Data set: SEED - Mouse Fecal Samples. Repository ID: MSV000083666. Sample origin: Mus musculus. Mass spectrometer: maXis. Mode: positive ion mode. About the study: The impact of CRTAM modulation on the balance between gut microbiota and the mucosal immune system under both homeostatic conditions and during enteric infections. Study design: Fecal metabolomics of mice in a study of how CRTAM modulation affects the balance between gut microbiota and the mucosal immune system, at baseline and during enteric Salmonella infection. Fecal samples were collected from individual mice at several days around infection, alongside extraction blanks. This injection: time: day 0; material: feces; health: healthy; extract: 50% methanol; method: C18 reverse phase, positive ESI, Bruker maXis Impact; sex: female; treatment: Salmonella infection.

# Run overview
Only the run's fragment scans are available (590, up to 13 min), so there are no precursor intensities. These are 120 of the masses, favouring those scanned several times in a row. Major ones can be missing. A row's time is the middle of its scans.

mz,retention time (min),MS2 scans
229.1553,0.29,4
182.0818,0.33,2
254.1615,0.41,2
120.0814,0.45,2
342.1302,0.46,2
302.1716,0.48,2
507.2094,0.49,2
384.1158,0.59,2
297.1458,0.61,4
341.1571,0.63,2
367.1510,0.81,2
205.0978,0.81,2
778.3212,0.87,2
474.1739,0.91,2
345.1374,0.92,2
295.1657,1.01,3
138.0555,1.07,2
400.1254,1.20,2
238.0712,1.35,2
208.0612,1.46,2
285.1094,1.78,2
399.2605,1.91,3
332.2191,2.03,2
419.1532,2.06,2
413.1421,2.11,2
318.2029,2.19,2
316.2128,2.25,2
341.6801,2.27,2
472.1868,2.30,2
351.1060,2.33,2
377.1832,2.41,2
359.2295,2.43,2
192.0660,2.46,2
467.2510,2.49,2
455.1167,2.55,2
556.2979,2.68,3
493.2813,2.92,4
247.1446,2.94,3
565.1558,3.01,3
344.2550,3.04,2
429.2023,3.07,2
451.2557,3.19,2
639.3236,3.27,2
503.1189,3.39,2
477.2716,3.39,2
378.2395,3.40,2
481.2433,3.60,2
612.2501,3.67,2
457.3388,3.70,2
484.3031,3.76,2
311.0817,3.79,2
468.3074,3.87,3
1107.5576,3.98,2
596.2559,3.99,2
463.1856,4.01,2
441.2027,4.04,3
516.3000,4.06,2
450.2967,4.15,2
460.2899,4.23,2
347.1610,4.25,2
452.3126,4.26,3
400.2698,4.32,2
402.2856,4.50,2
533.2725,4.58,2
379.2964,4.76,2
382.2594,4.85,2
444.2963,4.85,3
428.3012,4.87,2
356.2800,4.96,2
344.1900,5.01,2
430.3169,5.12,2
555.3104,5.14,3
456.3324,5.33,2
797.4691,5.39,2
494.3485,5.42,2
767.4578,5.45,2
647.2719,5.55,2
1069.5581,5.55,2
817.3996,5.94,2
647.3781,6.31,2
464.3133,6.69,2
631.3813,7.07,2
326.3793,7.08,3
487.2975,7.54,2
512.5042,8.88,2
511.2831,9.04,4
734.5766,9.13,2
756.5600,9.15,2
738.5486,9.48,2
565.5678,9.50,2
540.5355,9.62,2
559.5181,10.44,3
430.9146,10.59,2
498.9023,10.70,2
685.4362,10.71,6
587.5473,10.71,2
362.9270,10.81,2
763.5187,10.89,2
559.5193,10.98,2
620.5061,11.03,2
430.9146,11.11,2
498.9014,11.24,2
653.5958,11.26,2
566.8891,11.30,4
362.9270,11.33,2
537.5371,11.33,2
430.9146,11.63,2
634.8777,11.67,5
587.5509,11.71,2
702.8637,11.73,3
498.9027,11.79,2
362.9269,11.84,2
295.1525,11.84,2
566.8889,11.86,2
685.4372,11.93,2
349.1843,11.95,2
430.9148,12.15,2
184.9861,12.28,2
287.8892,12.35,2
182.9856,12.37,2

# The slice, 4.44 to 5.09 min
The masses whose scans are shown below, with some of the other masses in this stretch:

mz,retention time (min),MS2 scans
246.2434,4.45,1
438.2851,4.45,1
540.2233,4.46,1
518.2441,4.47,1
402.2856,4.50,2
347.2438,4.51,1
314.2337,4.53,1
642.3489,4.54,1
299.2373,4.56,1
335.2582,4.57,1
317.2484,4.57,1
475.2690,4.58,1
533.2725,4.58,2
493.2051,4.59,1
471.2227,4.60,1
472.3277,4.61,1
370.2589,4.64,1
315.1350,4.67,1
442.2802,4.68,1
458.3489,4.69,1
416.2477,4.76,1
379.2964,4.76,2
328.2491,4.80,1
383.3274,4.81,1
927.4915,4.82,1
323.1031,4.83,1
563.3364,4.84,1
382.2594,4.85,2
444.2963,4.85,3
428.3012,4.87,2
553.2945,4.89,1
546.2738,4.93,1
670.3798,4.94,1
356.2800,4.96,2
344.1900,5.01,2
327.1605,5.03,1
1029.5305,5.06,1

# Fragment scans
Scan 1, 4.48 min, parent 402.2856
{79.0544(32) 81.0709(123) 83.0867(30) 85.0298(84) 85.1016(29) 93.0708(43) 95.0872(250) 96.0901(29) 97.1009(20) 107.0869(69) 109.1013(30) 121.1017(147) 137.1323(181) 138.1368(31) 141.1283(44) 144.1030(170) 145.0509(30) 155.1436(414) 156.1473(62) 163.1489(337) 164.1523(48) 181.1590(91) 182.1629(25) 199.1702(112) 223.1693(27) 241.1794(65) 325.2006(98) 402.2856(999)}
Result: Likely formula C21H39NO6 ([M+H]+, ion C21H40NO6+). (p = 0.90)

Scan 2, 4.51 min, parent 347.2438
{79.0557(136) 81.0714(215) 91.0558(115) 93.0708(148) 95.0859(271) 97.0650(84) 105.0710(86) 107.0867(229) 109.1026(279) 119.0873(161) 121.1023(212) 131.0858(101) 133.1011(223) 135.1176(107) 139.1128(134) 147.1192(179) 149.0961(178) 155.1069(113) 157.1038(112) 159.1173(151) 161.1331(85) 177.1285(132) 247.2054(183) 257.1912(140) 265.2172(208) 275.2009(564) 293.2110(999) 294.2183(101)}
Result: Peaks explained: 293.2110 C18H29O3+, 275.2009 C18H27O2+, 109.1026 C8H13+, 95.0859 C7H11+. Likely formula C18H34O6 ([M+H]+, ion C18H35O6+). (p = 0.98)

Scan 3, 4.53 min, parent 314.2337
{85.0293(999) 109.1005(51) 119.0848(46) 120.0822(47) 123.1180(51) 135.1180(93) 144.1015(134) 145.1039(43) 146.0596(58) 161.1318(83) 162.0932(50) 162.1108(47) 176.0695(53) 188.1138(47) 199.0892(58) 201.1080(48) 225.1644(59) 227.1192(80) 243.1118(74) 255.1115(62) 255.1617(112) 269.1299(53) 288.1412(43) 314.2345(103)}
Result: Fragment formulas: 144.1015 C7H14NO2+, 135.1180 C10H15+, 85.0293 C4H5O2+. Lipid: CAR 10:1 (C17H31NO4, [M+H]+).

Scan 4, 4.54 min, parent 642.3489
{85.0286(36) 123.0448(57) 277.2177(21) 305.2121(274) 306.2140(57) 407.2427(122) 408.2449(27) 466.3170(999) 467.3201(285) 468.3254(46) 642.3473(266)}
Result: Likely formula C32H51NO12 ([M+H]+, ion C32H52NO12+). (p = 0.81).
Candidates for C32H51NO12 [M+H]+, with the chance of each:
- C[N+](C)(C)CC(CC(=O)[O-])OC(=O)CCCCCCCCCCCCc1cc(O)cc(OC2OC(C(=O)O)C(O)C(O)C2O)c1 (in silico), p=16%
- not listed, p=84%

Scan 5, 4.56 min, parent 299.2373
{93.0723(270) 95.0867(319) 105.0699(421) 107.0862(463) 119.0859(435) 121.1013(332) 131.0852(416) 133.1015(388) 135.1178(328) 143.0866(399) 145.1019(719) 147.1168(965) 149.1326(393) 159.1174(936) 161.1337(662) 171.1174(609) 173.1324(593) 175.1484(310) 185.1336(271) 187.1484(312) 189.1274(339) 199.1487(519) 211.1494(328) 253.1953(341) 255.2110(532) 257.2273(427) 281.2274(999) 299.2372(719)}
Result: Composition C21H31O+; not identified further. (p = 1.00) Class: Steroids and steroid derivatives.

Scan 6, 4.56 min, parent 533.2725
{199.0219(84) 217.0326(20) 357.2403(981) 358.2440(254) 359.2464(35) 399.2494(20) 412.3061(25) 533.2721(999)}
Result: Level 3: related to the [M+Na]+ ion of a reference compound, CC(CCC(=O)O)C1CCC2C3CCC4CC(OC5OC(C(=O)O)C(O)C(O)C5O)CCC4(C)C3CC(O)C12C, with -C3H6O (-58.0419 Da). So [M+Na]+ of C27H42O9. The formula is firmer than the structure.

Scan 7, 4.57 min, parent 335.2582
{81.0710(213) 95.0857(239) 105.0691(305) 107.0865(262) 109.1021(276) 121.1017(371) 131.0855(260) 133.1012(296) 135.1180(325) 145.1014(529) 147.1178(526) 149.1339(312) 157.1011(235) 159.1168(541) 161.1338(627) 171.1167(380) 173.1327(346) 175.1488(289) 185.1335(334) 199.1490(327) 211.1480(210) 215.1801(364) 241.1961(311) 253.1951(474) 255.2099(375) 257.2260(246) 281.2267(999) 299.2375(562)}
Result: Likely formula C21H34O3 ([M+H]+, ion C21H35O3+). (p = 0.83). Class: Steroids and steroid derivatives.
Candidates for C21H34O3 [M+H]+, with the chance of each:
- CC(=O)C1CCC2C3CC(O)C4CC(O)CCC4(C)C3CCC12C, p=17%
- 5alpha-pregnan-3alpha,11beta-diol-20-one, CC(=O)C1CCC2C3CCC4CC(O)CCC4(C)C3C(O)CC12C, p=15%
- CC(=O)C1(O)CCC2C3CCC4CC(O)CCC4(C)C3CCC21C, p=12%
- 3alpha,12alpha-Dihydroxy-5beta-pregnan-20-one, CC(=O)C1CCC2C3CCC4CC(O)CCC4(C)C3CC(O)C12C, p=9%
- CC(=O)C1CC(O)C2C3CCC4CCCCC4(C)C3CC(O)C12C, p=4%
- not listed, p=43%

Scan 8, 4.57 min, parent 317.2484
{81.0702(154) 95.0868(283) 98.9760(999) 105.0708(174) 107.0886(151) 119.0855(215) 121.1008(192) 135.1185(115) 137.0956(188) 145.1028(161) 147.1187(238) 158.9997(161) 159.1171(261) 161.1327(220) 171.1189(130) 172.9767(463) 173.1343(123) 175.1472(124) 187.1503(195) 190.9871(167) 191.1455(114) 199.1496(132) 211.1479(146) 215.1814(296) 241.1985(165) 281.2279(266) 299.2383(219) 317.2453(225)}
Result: Elutes with scan 7, and together they fit one molecule, C21H34O3, as [M+H]+ there and [M+H-H2O]+ here. The ion is then C21H33O2+.

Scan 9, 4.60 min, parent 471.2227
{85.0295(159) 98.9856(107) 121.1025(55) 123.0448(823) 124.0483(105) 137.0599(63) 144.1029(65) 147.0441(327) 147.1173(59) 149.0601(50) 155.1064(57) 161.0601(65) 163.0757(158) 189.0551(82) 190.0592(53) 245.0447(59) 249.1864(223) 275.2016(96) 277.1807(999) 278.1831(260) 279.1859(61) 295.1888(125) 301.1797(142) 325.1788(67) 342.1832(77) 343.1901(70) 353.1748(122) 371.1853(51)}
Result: Likely formula C23H34O10 ([M+H]+, ion C23H35O10+). (p = 0.72)

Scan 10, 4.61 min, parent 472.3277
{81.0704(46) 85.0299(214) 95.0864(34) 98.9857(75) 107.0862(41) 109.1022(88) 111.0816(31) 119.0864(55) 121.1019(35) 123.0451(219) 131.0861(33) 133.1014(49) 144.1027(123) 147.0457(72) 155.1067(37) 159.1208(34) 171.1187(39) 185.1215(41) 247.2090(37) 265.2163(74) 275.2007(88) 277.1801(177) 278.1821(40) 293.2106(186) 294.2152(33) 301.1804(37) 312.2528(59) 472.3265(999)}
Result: Fragments with one fitting formula: 144.1027 C7H14NO2+, 133.1014 C10H13+, 123.0451 C7H7O2+, 119.0864 C9H11+, 109.1022 C8H13+.

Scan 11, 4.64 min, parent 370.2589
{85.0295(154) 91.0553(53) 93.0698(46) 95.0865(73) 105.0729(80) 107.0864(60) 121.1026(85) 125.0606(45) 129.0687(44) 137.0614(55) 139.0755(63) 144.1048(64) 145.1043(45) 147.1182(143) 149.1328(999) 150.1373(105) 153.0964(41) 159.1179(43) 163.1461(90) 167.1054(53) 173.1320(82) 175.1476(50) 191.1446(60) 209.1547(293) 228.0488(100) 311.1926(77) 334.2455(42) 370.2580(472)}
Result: Composition C20H36NO5+; not identified further. (p = 0.96)

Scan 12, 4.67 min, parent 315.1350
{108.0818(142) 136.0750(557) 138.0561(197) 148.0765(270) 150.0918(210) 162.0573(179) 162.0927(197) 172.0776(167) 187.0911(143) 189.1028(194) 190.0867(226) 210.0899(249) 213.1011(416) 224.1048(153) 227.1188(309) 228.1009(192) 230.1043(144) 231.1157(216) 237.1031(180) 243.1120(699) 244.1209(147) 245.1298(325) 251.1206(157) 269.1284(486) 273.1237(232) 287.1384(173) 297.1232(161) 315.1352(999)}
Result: Likely formula C17H18N2O4 ([M+H]+, ion C17H19N2O4+). A better scan would help confirm this. (p = 0.76)

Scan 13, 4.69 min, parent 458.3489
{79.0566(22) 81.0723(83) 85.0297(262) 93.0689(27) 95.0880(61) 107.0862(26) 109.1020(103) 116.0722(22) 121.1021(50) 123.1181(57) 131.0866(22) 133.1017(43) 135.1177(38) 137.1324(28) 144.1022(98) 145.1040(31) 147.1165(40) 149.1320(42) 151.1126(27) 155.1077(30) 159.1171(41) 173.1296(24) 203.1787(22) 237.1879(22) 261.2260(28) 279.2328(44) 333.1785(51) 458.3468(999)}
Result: Fragments: 144.1022 C7H14NO2+, 123.1181 C9H15+, 109.1020 C8H13+, 85.0297 C4H5O2+. Fragments are those of a acylcarnitine. Mass fits CAR 18:1;O2, C25H47NO6, as [M+H]+. The places of the oxygens and of any double bond are not determined.

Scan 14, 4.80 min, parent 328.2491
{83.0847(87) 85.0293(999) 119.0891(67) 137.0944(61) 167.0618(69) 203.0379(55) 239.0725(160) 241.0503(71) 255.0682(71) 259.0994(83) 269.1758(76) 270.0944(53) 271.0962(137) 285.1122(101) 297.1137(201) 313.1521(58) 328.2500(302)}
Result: Fragment formulas: 269.1758 C15H25O4+, 85.0293 C4H5O2+. Tentative composition C18H34NO4+. (p = 0.87)

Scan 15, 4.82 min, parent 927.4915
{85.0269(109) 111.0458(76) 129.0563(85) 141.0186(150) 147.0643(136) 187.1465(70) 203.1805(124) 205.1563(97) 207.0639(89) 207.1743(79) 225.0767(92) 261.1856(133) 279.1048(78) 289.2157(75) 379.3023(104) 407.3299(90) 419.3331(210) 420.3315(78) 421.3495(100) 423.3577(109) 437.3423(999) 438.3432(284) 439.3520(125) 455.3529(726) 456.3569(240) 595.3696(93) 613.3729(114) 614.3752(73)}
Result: Peaks explained: 455.3529 C30H47O3+, 437.3423 C30H45O2+, 419.3331 C30H43O+, 261.1856 C17H25O2+, 203.1805 C15H23+, 141.0186 C6H5O4+. Likely formula C47H74O18 ([M+H]+, ion C47H75O18+). (p = 0.92) Class: Prenol lipids.

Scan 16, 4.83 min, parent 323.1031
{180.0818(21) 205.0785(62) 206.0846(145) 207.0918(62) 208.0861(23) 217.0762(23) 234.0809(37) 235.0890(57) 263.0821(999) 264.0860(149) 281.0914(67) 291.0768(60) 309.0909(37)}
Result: [M+H]+ of C18H14N2O4; best candidate, uncertain: COC(=O)c1cc2c([nH]c3ccccc32)c(-c2ccc(CO)o2)n1. (p = 0.63).
Candidates for C18H14N2O4 [M+H]+, with the chance of each:
- COC(=O)c1cc2c([nH]c3ccccc32)c(-c2ccc(CO)o2)n1, p=63%
- not listed, p=37%

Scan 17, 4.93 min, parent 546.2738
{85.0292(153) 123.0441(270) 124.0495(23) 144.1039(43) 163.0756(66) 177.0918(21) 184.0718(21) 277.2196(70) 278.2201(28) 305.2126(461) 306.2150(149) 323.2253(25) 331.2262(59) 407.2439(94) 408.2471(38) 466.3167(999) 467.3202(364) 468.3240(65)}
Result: Likely formula C26H43NO9S ([M+H]+, ion C26H44NO9S+). (p = 0.94).
Candidates for C26H43NO9S [M+H]+, with the chance of each:
- C[N+](C)(C)CC(CC(=O)[O-])OC(=O)CCCCCCCCCCCCc1cc(O)cc(OS(=O)(=O)O)c1 (in silico), p=22%
- not listed, p=78%

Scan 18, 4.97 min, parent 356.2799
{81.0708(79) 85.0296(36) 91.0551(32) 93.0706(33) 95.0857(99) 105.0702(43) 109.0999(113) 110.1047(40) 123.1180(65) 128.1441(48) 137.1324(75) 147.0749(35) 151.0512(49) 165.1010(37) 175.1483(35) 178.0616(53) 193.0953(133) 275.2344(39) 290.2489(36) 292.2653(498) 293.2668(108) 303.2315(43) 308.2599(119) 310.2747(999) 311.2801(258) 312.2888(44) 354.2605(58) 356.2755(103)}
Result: Fragment formulas: 310.2747 C19H36NO2+, 308.2599 C19H34NO2+, 292.2653 C19H34NO+. Likely formula C20H37NO4 ([M+H]+, ion C20H38NO4+). (p = 0.90).
Candidates for C20H37NO4 [M+H]+, with the chance of each:
- NC(CCCCCCCCC=CCCCCCCCC(=O)O)C(=O)O (in silico), p=15%
- 18-(carboxymethylamino)octadec-9-enoic acid, O=C(O)CCCCCCCC=CCCCCCCCCNCC(=O)O, p=11%
- not listed, p=74%

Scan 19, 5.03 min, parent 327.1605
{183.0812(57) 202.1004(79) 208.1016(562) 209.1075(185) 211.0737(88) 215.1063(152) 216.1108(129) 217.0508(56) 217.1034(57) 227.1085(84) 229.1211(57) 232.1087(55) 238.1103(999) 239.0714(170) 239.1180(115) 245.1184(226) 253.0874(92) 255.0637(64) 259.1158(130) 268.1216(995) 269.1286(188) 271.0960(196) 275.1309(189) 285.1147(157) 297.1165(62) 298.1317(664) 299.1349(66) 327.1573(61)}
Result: Reads as metal adduct ion. (p = 0.65)

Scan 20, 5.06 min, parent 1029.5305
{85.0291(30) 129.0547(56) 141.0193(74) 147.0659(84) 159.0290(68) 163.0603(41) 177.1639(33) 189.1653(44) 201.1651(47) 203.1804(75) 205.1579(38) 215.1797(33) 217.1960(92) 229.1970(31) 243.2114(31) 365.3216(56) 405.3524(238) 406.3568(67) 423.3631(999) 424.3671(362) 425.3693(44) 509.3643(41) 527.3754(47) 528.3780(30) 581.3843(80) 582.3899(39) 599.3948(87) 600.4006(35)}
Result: Assigned product ions: 599.3948 C36H55O7+, 423.3631 C30H47O+, 405.3524 C30H45+, 217.1960 C16H25+. Pisumsaponin I, CC1OC(OC2C(OC3C(OC4CCC5(C)C(CCC6(C)C5CC=C5C7CC(C)(C)CC(OC(=O)CC(=O)O)C7(C)CCC56C)C4(C)CO)OC(C(=O)O)C(O)C3O)OC(CO)C(O)C2O)C(O)C(O)C1O or a close isomer (C51H80O21, [M+H]+). (p = 0.92) Class: Prenol lipids.

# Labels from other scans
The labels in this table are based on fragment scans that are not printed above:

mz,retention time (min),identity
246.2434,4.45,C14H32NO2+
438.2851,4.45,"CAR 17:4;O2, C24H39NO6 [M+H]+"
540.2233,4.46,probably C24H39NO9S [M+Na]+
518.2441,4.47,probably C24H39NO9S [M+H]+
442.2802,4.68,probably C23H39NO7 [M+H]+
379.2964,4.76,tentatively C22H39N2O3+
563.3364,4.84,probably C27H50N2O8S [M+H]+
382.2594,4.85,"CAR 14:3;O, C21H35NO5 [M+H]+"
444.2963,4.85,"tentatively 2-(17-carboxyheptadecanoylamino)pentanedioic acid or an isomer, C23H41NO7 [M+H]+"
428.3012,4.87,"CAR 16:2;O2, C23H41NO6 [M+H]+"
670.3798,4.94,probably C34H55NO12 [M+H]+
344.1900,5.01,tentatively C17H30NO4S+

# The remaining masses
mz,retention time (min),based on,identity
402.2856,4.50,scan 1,probably C21H39NO6 [M+H]+
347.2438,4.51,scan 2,probably C18H34O6 [M+H]+
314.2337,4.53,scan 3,"CAR 10:1, C17H31NO4 [M+H]+"
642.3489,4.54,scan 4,probably C32H51NO12 [M+H]+
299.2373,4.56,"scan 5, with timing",probably [M+H-2H2O]+ of the molecule that gives 335.2582 (C21H34O3)
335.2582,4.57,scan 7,probably C21H34O3 [M+H]+
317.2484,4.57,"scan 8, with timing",probably [M+H-H2O]+ of the molecule that gives 335.2582 (C21H34O3)
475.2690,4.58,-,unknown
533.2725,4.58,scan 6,probably C27H42O9 [M+Na]+
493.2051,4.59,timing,probably [M+Na]+ of the molecule that gives 471.2227 (C23H34O10)
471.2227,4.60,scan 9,probably C23H34O10 [M+H]+
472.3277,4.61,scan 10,unknown
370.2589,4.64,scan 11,C20H36NO5+
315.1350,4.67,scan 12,probably C17H18N2O4 [M+H]+
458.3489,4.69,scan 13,"CAR 18:1;O2, C25H47NO6 [M+H]+"
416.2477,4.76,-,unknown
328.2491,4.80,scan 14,tentatively C18H34NO4+
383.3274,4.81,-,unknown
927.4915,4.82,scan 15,probably C47H74O18 [M+H]+
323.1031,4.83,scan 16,"tentatively COC(=O)c1cc2c([nH]c3ccccc32)c(-c2ccc(CO)o2)n1, C18H14N2O4 [M+H]+"
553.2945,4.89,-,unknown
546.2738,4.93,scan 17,probably C26H43NO9S [M+H]+
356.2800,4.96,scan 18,probably C20H37NO4 [M+H]+
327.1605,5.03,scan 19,probably a metal adduct ion
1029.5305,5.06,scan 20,"Pisumsaponin I or an isomer, C51H80O21 [M+H]+"

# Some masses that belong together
- At 4.57 min, 3 masses probably come from one molecule, C21H34O3: 335.2582 [M+H]+, 317.2484 [M+H-H2O]+ and 299.2373 [M+H-2H2O]+.
- At 4.60 min, 2 masses probably come from one molecule, C23H34O10: 471.2227 [M+H]+ and 493.2051 [M+Na]+.